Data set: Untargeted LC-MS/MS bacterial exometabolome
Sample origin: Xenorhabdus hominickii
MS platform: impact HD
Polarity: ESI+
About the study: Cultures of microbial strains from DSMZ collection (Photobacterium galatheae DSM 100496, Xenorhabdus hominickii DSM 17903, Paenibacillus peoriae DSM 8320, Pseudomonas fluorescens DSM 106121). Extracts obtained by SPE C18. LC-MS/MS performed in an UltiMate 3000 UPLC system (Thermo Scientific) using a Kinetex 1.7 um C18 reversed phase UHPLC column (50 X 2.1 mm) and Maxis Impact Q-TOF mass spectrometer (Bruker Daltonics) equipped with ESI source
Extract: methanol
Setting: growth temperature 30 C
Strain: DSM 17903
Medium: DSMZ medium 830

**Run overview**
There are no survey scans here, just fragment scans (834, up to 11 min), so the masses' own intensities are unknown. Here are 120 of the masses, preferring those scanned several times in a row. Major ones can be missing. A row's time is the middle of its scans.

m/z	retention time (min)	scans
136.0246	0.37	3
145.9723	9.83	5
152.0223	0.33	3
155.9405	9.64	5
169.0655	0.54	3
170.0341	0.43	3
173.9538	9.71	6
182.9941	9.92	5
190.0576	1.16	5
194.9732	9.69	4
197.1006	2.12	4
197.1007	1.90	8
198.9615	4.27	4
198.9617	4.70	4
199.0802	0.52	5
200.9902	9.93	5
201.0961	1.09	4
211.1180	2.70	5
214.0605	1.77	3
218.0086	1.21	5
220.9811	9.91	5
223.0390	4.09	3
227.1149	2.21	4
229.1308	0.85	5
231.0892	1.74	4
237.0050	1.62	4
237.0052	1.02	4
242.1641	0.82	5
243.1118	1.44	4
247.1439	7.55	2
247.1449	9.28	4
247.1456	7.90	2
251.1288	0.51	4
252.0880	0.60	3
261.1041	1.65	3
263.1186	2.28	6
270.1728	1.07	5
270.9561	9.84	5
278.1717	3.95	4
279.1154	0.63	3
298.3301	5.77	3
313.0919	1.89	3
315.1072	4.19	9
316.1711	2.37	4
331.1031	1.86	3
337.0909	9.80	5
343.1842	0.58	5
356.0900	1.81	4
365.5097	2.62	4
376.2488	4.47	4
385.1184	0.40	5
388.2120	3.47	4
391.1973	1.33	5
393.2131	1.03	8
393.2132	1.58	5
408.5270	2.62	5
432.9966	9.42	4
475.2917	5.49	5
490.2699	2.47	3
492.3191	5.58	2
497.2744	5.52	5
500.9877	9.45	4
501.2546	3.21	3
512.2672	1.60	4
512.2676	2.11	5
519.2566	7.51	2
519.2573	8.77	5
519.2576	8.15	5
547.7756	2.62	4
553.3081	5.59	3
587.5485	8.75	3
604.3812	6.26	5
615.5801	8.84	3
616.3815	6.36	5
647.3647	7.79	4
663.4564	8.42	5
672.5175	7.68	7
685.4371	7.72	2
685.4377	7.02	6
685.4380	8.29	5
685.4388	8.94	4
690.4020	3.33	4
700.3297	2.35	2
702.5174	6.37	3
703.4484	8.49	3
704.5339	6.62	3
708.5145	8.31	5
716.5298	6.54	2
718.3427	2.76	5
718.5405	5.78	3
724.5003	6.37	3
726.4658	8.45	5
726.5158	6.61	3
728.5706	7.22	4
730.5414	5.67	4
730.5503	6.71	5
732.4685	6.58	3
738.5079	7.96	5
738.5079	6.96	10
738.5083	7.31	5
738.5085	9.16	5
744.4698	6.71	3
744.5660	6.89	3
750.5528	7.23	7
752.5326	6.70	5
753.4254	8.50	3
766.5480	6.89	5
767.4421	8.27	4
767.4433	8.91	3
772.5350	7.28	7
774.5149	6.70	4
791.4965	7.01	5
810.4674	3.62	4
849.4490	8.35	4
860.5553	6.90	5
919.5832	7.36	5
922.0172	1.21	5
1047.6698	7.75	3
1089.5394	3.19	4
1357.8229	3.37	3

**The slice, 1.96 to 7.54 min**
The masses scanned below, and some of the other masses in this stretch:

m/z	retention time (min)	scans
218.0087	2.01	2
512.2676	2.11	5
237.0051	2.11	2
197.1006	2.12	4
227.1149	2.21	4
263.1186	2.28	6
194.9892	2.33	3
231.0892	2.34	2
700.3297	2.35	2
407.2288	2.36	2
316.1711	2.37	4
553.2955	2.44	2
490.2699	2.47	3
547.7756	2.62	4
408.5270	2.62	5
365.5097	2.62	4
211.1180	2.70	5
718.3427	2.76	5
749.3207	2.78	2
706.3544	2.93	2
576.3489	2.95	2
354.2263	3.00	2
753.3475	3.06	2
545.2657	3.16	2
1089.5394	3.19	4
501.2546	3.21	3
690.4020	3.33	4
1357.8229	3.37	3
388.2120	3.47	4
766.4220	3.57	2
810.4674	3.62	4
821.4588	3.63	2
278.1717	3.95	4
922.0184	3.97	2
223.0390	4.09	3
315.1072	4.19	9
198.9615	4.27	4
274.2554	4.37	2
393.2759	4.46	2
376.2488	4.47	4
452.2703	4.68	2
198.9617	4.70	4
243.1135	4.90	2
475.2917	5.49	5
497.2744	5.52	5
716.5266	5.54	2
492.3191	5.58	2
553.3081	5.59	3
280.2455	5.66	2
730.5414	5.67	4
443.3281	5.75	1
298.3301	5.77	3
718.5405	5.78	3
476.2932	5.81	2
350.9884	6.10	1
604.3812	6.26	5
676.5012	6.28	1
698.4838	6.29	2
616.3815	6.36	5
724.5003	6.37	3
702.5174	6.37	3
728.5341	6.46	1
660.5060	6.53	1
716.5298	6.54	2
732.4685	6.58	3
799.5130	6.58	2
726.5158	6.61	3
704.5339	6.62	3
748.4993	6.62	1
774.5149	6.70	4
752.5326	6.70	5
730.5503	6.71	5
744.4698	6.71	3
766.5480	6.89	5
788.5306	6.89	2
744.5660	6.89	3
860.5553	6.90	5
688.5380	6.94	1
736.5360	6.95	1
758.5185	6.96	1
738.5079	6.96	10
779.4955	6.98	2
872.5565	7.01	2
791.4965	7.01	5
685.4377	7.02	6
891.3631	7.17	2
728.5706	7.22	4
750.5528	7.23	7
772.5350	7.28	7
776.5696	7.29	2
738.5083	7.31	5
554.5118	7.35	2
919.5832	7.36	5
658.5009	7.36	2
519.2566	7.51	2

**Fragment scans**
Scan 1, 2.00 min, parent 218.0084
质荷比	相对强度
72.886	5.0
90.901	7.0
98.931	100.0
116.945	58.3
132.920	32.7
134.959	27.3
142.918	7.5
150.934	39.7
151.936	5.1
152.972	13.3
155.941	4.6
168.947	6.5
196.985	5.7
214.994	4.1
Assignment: Likely inorganic or metal-containing ion.

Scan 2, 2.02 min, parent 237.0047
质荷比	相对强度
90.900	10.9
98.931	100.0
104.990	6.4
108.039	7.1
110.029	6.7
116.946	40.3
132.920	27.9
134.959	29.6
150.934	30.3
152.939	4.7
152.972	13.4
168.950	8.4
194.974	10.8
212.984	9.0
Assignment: Likely inorganic or metal-containing ion.

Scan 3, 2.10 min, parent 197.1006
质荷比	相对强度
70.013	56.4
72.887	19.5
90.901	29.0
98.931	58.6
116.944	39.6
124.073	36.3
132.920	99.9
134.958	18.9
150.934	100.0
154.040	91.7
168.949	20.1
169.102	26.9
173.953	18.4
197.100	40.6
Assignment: No formula scored well. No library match.

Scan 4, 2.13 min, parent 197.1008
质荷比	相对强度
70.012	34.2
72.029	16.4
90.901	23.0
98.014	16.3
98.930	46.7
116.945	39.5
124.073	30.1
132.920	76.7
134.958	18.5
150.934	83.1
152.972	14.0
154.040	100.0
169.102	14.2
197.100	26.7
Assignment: No formula scored well. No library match.

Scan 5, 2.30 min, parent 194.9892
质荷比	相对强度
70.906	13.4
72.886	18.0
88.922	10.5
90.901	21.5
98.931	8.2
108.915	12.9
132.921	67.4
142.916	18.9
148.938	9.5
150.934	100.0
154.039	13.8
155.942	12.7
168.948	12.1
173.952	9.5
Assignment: Likely inorganic or metal-containing ion.

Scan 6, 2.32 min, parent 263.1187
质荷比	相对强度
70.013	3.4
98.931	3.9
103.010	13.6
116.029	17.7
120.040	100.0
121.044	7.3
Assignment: Ranked ion formulas (unconfirmed): C9H19N4O3S+, score 0.30. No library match.

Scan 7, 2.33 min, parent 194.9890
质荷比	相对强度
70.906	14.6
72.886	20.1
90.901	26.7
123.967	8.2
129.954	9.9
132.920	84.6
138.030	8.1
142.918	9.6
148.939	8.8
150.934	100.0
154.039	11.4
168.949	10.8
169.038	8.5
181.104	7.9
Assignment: Likely inorganic or metal-containing ion.

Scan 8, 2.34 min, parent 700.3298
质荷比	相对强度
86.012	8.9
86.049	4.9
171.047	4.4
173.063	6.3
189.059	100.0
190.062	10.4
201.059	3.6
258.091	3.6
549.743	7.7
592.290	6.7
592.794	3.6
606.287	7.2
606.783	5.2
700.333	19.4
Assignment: No formula scored well. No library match.

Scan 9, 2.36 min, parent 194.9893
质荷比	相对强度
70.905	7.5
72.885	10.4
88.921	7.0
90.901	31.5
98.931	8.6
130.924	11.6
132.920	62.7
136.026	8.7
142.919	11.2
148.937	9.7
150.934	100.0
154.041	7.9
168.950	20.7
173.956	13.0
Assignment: Likely inorganic or metal-containing ion.

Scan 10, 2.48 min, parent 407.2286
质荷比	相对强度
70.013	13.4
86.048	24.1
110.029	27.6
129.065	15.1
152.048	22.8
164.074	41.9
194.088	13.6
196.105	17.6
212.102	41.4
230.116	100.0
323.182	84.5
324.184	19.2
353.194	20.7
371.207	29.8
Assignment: Neutral losses: 2 H2O to 371.207, 3 H2O to 353.194. No formula scored well. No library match.

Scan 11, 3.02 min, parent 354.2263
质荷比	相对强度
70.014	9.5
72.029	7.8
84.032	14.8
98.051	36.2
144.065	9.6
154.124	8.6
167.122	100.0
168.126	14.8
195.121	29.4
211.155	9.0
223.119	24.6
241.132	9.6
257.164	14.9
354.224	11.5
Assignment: No formula scored well. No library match.

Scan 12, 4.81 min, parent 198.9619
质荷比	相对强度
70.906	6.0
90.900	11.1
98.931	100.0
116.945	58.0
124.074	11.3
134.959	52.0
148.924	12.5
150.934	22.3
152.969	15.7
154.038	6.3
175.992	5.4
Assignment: Likely inorganic or metal-containing ion.

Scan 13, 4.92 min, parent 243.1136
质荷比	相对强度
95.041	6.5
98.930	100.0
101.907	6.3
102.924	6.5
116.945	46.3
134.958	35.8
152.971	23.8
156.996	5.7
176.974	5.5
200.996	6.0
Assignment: Likely inorganic or metal-containing ion.

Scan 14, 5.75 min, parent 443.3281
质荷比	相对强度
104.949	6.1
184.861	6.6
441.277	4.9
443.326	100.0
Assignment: Ion formula probably C27H43N2O3+.

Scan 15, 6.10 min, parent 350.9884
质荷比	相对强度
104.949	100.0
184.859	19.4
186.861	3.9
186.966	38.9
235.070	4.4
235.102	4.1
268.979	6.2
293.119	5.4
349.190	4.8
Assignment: Likely inorganic or metal-containing ion.

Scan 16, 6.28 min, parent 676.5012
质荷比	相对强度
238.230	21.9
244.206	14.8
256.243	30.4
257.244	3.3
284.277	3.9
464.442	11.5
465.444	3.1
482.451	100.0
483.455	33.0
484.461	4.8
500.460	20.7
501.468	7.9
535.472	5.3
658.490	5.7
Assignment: Ion formula probably C36H70NO10+.
Peak formulas, by exact mass:
m/z 658.490 C36H68NO9+ loss of H2O
m/z 535.472 C34H63O4+
m/z 501.468 C34H61O2+
m/z 244.206 C17H26N+

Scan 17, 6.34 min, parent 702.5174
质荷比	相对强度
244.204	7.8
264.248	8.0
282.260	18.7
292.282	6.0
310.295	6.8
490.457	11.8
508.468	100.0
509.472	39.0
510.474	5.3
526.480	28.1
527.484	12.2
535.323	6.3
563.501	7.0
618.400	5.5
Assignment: Ion formula probably C38H72NO10+.
Peak formulas, by exact mass:
m/z 563.501 C36H67O4+
m/z 526.480 C32H64NO4+
m/z 244.204 C17H26N+

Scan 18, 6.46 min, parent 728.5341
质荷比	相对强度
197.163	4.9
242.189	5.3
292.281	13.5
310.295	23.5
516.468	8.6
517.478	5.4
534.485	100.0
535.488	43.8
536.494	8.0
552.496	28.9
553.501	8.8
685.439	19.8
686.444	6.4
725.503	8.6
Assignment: A weak lead: HexCer 34:3;O4, C40H73NO10, [M+H]+.
Peak formulas, by exact mass:
m/z 552.496 C34H66NO4+
m/z 534.485 C34H64NO3+
m/z 517.478 C38H61+
m/z 242.189 C17H24N+

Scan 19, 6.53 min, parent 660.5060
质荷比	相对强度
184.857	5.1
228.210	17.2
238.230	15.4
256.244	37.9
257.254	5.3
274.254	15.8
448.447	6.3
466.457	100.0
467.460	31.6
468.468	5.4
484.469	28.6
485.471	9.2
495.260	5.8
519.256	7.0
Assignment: [M+H]+ of C36H69NO9; a weak lead is CCCCCCCCCCCCCC(=O)NC(COC1OC(C(=O)O)C(O)C(O)C1O)C(O)CCCCCCCCCCCCC or something close to it.
Peak formulas, by exact mass:
m/z 484.469 C30H62NO3+
m/z 274.254 C19H32N+
Chance of each structure for C36H69NO9 [M+H]+:
CCCCCCCCCCCCCC(=O)NC(COC1OC(C(=O)O)C(O)C(O)C1O)C(O)CCCCCCCCCCCCC, p=0.34
CCCCCCCCCCCCCCCC(O)C(COC1OC(C(=O)O)C(O)C(O)C1O)NC(=O)CCCCCCCCCCC (in silico), p=0.03
something else, p=0.63

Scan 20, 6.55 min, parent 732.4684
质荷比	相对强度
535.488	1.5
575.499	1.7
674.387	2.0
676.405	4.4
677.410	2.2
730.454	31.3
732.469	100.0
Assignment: Neutral losses: C4H8 to 676.405. Ranked ion formulas (unconfirmed): C39H67NNaO10+, score 0.17. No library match.

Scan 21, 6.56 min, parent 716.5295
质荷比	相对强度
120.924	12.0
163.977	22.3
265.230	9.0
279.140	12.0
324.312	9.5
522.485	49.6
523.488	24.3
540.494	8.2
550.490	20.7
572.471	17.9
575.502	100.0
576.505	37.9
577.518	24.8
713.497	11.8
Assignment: A weak lead: PE 34:2, C39H74NO8P, [M+H]+.
Peak formulas, by exact mass:
m/z 577.518 C37H69O4+
m/z 575.502 C37H67O4+
m/z 572.471 C36H62NO4+
m/z 522.485 C33H64NO3+
m/z 279.140 C19H19O2+

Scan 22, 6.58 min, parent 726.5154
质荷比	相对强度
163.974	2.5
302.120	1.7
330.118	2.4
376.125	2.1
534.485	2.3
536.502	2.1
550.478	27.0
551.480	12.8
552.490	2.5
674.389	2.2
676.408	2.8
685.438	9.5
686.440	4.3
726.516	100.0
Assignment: Likely formula C38H73NO10 ([M+Na]+, ion C38H73NNaO10+).
Peak formulas, by exact mass:
m/z 726.516 precursor
m/z 550.478 C32H65NNaO4+

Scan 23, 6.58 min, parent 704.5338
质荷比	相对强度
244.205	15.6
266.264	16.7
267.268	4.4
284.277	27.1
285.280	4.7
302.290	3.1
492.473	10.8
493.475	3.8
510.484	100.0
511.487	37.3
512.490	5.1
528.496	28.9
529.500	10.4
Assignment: Elutes with scan 22, and together they fit one molecule, C38H73NO10, as [M+Na]+ there and [M+H]+ here. [M+H]+ of C38H73NO10; a weak lead is Alpha-Galactouronosylceramide II, CCCCCCCCCCCCCCCC(O)C(COC1OC(C(=O)O)C(O)C(O)C1O)NC(=O)C(O)CCCCCCCCCCCC or something close to it.
Peak formulas, by exact mass:
m/z 528.496 C32H66NO4+
m/z 244.205 C17H26N+
Chance of each structure for C38H73NO10 [M+H]+:
Alpha-Galactouronosylceramide II, CCCCCCCCCCCCCCCC(O)C(COC1OC(C(=O)O)C(O)C(O)C1O)NC(=O)C(O)CCCCCCCCCCCC, p=0.34
CCCCCCCCCCCCCCC(O)C(O)C(COC1OC(C(=O)O)C(O)C(O)C1O)NC(=O)CCCCCCCCCCCCC (in silico), p=0.05
something else, p=0.61

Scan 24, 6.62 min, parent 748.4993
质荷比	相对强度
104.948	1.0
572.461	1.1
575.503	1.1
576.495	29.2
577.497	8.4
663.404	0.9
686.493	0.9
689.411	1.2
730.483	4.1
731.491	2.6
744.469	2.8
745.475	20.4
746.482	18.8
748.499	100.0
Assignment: Appears at about the same time as scan 23, and the two masses fit one molecule, C38H73NO10, as [M+H]+ there and [M+2Na-H]+ here. Without that clue: Neutral losses: H2O to 730.483. Ranked ion formulas (unconfirmed): C42H70NO10+, score 0.17. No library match.

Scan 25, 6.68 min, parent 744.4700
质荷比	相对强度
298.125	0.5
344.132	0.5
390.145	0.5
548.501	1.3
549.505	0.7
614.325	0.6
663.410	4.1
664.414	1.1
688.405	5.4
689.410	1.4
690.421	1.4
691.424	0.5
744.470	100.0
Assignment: Neutral losses: C4H8 to 688.405. Ranked ion formulas (unconfirmed): C40H67NNaO10+, score 0.13. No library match.

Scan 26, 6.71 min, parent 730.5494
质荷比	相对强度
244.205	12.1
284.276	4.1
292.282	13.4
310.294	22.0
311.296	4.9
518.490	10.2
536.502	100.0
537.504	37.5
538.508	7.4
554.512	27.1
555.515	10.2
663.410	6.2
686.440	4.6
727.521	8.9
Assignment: Likely formula C40H75NO10 ([M+H]+, ion C40H76NO10+).
Peak formulas, by exact mass:
m/z 554.512 C34H68NO4+
m/z 536.502 C34H66NO3+
m/z 518.490 C34H64NO2+
m/z 244.205 C17H26N+

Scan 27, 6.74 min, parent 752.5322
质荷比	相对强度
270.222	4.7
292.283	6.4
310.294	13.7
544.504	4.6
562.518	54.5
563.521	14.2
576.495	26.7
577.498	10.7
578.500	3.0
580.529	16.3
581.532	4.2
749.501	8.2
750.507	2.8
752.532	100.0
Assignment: Elutes with scan 26, and together they fit one molecule, C40H75NO10, as [M+H]+ there and [M+Na]+ here. So this ion is probably C40H75NNaO10+.
Peak formulas, by exact mass:
m/z 752.532 precursor
m/z 576.495 C34H67NNaO4+
m/z 544.504 C34H67NNaO2+
m/z 270.222 C19H28N+

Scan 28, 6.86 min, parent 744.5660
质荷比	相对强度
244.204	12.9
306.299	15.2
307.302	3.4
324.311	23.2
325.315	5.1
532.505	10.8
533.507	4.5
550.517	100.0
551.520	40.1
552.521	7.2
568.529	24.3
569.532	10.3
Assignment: Ion formula probably C41H78NO10+.
Peak formulas, by exact mass:
m/z 568.529 C35H70NO4+
m/z 550.517 C35H68NO3+
m/z 532.505 C35H66NO2+
m/z 244.204 C17H26N+

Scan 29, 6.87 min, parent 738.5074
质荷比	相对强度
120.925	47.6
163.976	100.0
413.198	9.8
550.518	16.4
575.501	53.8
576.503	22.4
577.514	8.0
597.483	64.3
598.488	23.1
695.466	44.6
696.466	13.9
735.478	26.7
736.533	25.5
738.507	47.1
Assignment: Ion formula probably C41H73NO8P+.

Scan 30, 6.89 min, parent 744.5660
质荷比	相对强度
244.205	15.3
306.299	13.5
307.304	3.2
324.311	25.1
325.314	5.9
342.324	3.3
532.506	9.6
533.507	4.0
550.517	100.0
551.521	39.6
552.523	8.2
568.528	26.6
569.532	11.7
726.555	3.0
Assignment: Ion formula probably C41H78NO10+.
Peak formulas, by exact mass:
m/z 568.528 C35H70NO4+
m/z 550.517 C35H68NO3+
m/z 532.506 C35H66NO2+
m/z 244.205 C17H26N+

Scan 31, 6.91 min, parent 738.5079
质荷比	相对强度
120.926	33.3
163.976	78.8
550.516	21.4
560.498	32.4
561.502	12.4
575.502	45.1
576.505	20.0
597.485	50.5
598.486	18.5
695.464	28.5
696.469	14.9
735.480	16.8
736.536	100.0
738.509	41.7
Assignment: Ion formula probably C39H74NNaO8P+.
Peak formulas, by exact mass:
m/z 738.509 precursor
m/z 695.464 C37H69NaO8P+ loss of C2H5N
m/z 597.485 C37H66NaO4+
m/z 163.976 C3H3NO5P+

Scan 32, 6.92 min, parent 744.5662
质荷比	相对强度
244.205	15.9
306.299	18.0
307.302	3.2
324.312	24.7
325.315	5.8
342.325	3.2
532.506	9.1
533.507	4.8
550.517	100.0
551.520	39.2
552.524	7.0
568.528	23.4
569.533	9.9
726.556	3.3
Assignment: Ion formula probably C41H78NO10+.
Peak formulas, by exact mass:
m/z 568.528 C35H70NO4+
m/z 550.517 C35H68NO3+
m/z 533.507 C39H65+
m/z 532.506 C35H66NO2+
m/z 244.205 C17H26N+

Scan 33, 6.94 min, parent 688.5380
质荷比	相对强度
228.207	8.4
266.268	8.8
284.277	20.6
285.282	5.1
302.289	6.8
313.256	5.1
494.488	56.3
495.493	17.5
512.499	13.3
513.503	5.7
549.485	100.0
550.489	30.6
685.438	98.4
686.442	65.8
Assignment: The ion is C38H74NO9+. This scan alone may not settle the call.

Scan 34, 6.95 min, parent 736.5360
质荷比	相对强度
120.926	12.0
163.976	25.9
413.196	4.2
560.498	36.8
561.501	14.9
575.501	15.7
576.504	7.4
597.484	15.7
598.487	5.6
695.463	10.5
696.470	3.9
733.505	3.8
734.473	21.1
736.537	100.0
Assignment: Ion formula probably C40H75NNaO9+. Another ion of the same compound would help confirm this.
Peak formulas, by exact mass:
m/z 736.537 precursor
m/z 560.498 C34H67NNaO3+

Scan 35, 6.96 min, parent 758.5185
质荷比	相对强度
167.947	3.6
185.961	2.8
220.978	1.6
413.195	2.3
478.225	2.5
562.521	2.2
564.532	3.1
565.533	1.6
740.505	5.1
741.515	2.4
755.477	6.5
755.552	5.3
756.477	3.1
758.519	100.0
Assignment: Neutral losses: H2O to 740.505. No formula scored well. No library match.

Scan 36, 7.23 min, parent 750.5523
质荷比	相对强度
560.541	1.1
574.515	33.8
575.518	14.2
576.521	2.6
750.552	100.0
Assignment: Neutral losses: C6H8O6 to 574.515. Ranked ion formulas (unconfirmed): C43H76NO9+, score 0.37; C41H77NNaO9+, score 0.12. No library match.

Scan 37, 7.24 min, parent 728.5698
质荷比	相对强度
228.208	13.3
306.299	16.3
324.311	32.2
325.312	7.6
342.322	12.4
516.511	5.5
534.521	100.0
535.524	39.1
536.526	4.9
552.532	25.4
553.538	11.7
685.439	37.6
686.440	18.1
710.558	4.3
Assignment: Ion formula probably C41H78NO9+.
Peak formulas, by exact mass:
m/z 710.558 C41H76NO8+ loss of H2O
m/z 552.532 C35H70NO3+
m/z 534.521 C35H68NO2+
m/z 516.511 C35H66NO+

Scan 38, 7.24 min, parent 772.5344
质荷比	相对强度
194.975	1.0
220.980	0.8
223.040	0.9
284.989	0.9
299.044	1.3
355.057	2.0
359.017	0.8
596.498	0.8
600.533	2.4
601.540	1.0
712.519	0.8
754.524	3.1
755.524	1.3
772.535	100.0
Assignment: Neutral losses: H2O to 754.524, C6H8O6 to 596.498. No formula scored well. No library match.

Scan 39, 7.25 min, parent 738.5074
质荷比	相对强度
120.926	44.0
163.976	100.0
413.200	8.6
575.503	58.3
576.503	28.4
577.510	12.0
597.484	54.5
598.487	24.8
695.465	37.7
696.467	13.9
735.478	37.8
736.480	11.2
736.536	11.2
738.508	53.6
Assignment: Ion formula probably C41H73NO8P+.

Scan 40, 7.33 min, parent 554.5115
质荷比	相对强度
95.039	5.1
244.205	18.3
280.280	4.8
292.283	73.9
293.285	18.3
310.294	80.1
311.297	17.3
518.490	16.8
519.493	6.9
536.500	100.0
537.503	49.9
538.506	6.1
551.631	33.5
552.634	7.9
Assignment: Neutral losses: H2O to 536.500, 2 H2O to 518.490. No formula scored well. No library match.

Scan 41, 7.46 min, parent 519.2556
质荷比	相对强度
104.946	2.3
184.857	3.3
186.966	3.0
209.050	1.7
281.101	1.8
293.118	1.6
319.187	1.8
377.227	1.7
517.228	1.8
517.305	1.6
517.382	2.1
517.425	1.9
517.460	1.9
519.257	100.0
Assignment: Ion formula probably C27H34F3N4O3+. This scan alone may not settle the call.

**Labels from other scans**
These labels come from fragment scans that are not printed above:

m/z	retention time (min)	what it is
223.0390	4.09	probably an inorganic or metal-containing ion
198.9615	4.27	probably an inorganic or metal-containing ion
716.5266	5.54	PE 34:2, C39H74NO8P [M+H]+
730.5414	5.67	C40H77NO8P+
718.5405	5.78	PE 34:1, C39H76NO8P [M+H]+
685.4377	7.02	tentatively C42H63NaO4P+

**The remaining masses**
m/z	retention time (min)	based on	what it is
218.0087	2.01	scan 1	probably an inorganic or metal-containing ion
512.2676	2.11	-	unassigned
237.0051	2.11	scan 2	probably an inorganic or metal-containing ion
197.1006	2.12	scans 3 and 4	unassigned
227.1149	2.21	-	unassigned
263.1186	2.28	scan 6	unassigned
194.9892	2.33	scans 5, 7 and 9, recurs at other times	probably an inorganic or metal-containing ion (perhaps background, or a peak's tail)
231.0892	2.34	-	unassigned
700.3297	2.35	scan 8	unassigned
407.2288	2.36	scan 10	unassigned
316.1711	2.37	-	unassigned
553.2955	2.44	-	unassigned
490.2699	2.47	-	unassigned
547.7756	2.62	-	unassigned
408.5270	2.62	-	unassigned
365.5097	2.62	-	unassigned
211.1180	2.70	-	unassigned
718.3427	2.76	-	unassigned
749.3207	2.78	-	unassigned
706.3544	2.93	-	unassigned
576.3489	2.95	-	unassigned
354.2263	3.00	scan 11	unassigned
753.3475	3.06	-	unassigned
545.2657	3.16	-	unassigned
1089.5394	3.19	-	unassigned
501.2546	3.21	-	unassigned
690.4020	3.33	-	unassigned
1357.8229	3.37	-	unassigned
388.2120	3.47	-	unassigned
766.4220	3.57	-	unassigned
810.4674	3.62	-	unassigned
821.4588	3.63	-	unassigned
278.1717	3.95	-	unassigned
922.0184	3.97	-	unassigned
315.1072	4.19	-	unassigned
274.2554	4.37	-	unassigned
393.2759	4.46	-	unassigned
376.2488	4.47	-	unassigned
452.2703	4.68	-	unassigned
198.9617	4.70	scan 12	probably an inorganic or metal-containing ion
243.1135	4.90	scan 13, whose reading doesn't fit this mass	unassigned
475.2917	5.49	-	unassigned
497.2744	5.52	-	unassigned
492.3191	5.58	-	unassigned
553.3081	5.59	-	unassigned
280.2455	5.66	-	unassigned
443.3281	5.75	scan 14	tentatively C27H43N2O3+
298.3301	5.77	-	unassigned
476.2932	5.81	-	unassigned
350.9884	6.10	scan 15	probably an inorganic or metal-containing ion
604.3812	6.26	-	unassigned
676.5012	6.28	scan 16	tentatively C36H70NO10+
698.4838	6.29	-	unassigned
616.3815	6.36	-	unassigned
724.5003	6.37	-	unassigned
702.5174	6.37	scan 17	tentatively C38H72NO10+
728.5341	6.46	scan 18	tentatively HexCer 34:3;O4, C40H73NO10 [M+H]+
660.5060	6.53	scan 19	tentatively CCCCCCCCCCCCCC(=O)NC(COC1OC(C(=O)O)C(O)C(O)C1O)C(O)CCCCCCCCCCCCC or an isomer, C36H69NO9 [M+H]+
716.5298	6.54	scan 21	tentatively PE 34:2, C39H74NO8P [M+H]+
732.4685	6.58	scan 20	unassigned
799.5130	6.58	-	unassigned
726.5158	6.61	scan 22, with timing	probably [M+Na]+ of the molecule that gives 704.5339 (tentatively Alpha-Galactouronosylceramide II or an isomer)
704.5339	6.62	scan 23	tentatively Alpha-Galactouronosylceramide II or an isomer, C38H73NO10 [M+H]+
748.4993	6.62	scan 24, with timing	probably [M+2Na-H]+ of the molecule that gives 704.5339 (tentatively Alpha-Galactouronosylceramide II or an isomer)
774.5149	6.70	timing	probably [M+2Na-H]+ of the molecule that gives 730.5503 (C40H75NO10)
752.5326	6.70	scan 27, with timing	probably [M+Na]+ of the molecule that gives 730.5503 (C40H75NO10)
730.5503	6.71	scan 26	probably C40H75NO10 [M+H]+
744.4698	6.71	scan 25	unassigned
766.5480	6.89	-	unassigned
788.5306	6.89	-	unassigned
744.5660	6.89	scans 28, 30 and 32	tentatively C41H78NO10+
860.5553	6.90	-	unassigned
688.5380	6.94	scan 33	probably C38H74NO9+
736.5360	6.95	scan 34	tentatively C40H75NNaO9+
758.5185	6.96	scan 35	unassigned
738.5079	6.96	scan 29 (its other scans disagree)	tentatively C41H73NO8P+
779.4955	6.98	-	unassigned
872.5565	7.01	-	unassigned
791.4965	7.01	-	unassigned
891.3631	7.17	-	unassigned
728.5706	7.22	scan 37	tentatively C41H78NO9+
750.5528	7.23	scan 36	unassigned
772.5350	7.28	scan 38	unassigned
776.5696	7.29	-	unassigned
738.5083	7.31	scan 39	tentatively C41H73NO8P+
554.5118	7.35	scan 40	unassigned
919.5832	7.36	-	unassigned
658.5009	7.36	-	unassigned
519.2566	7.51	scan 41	tentatively C27H34F3N4O3+

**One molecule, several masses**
- At 6.62 min, 3 masses probably come from one molecule, tentatively Alpha-Galactouronosylceramide II or an isomer (C38H73NO10): 704.5339 [M+H]+, 726.5158 [M+Na]+ and 748.4993 [M+2Na-H]+.
- At 6.71 min, 3 masses probably come from one molecule, C40H75NO10: 730.5503 [M+H]+, 752.5326 [M+Na]+ and 774.5149 [M+2Na-H]+.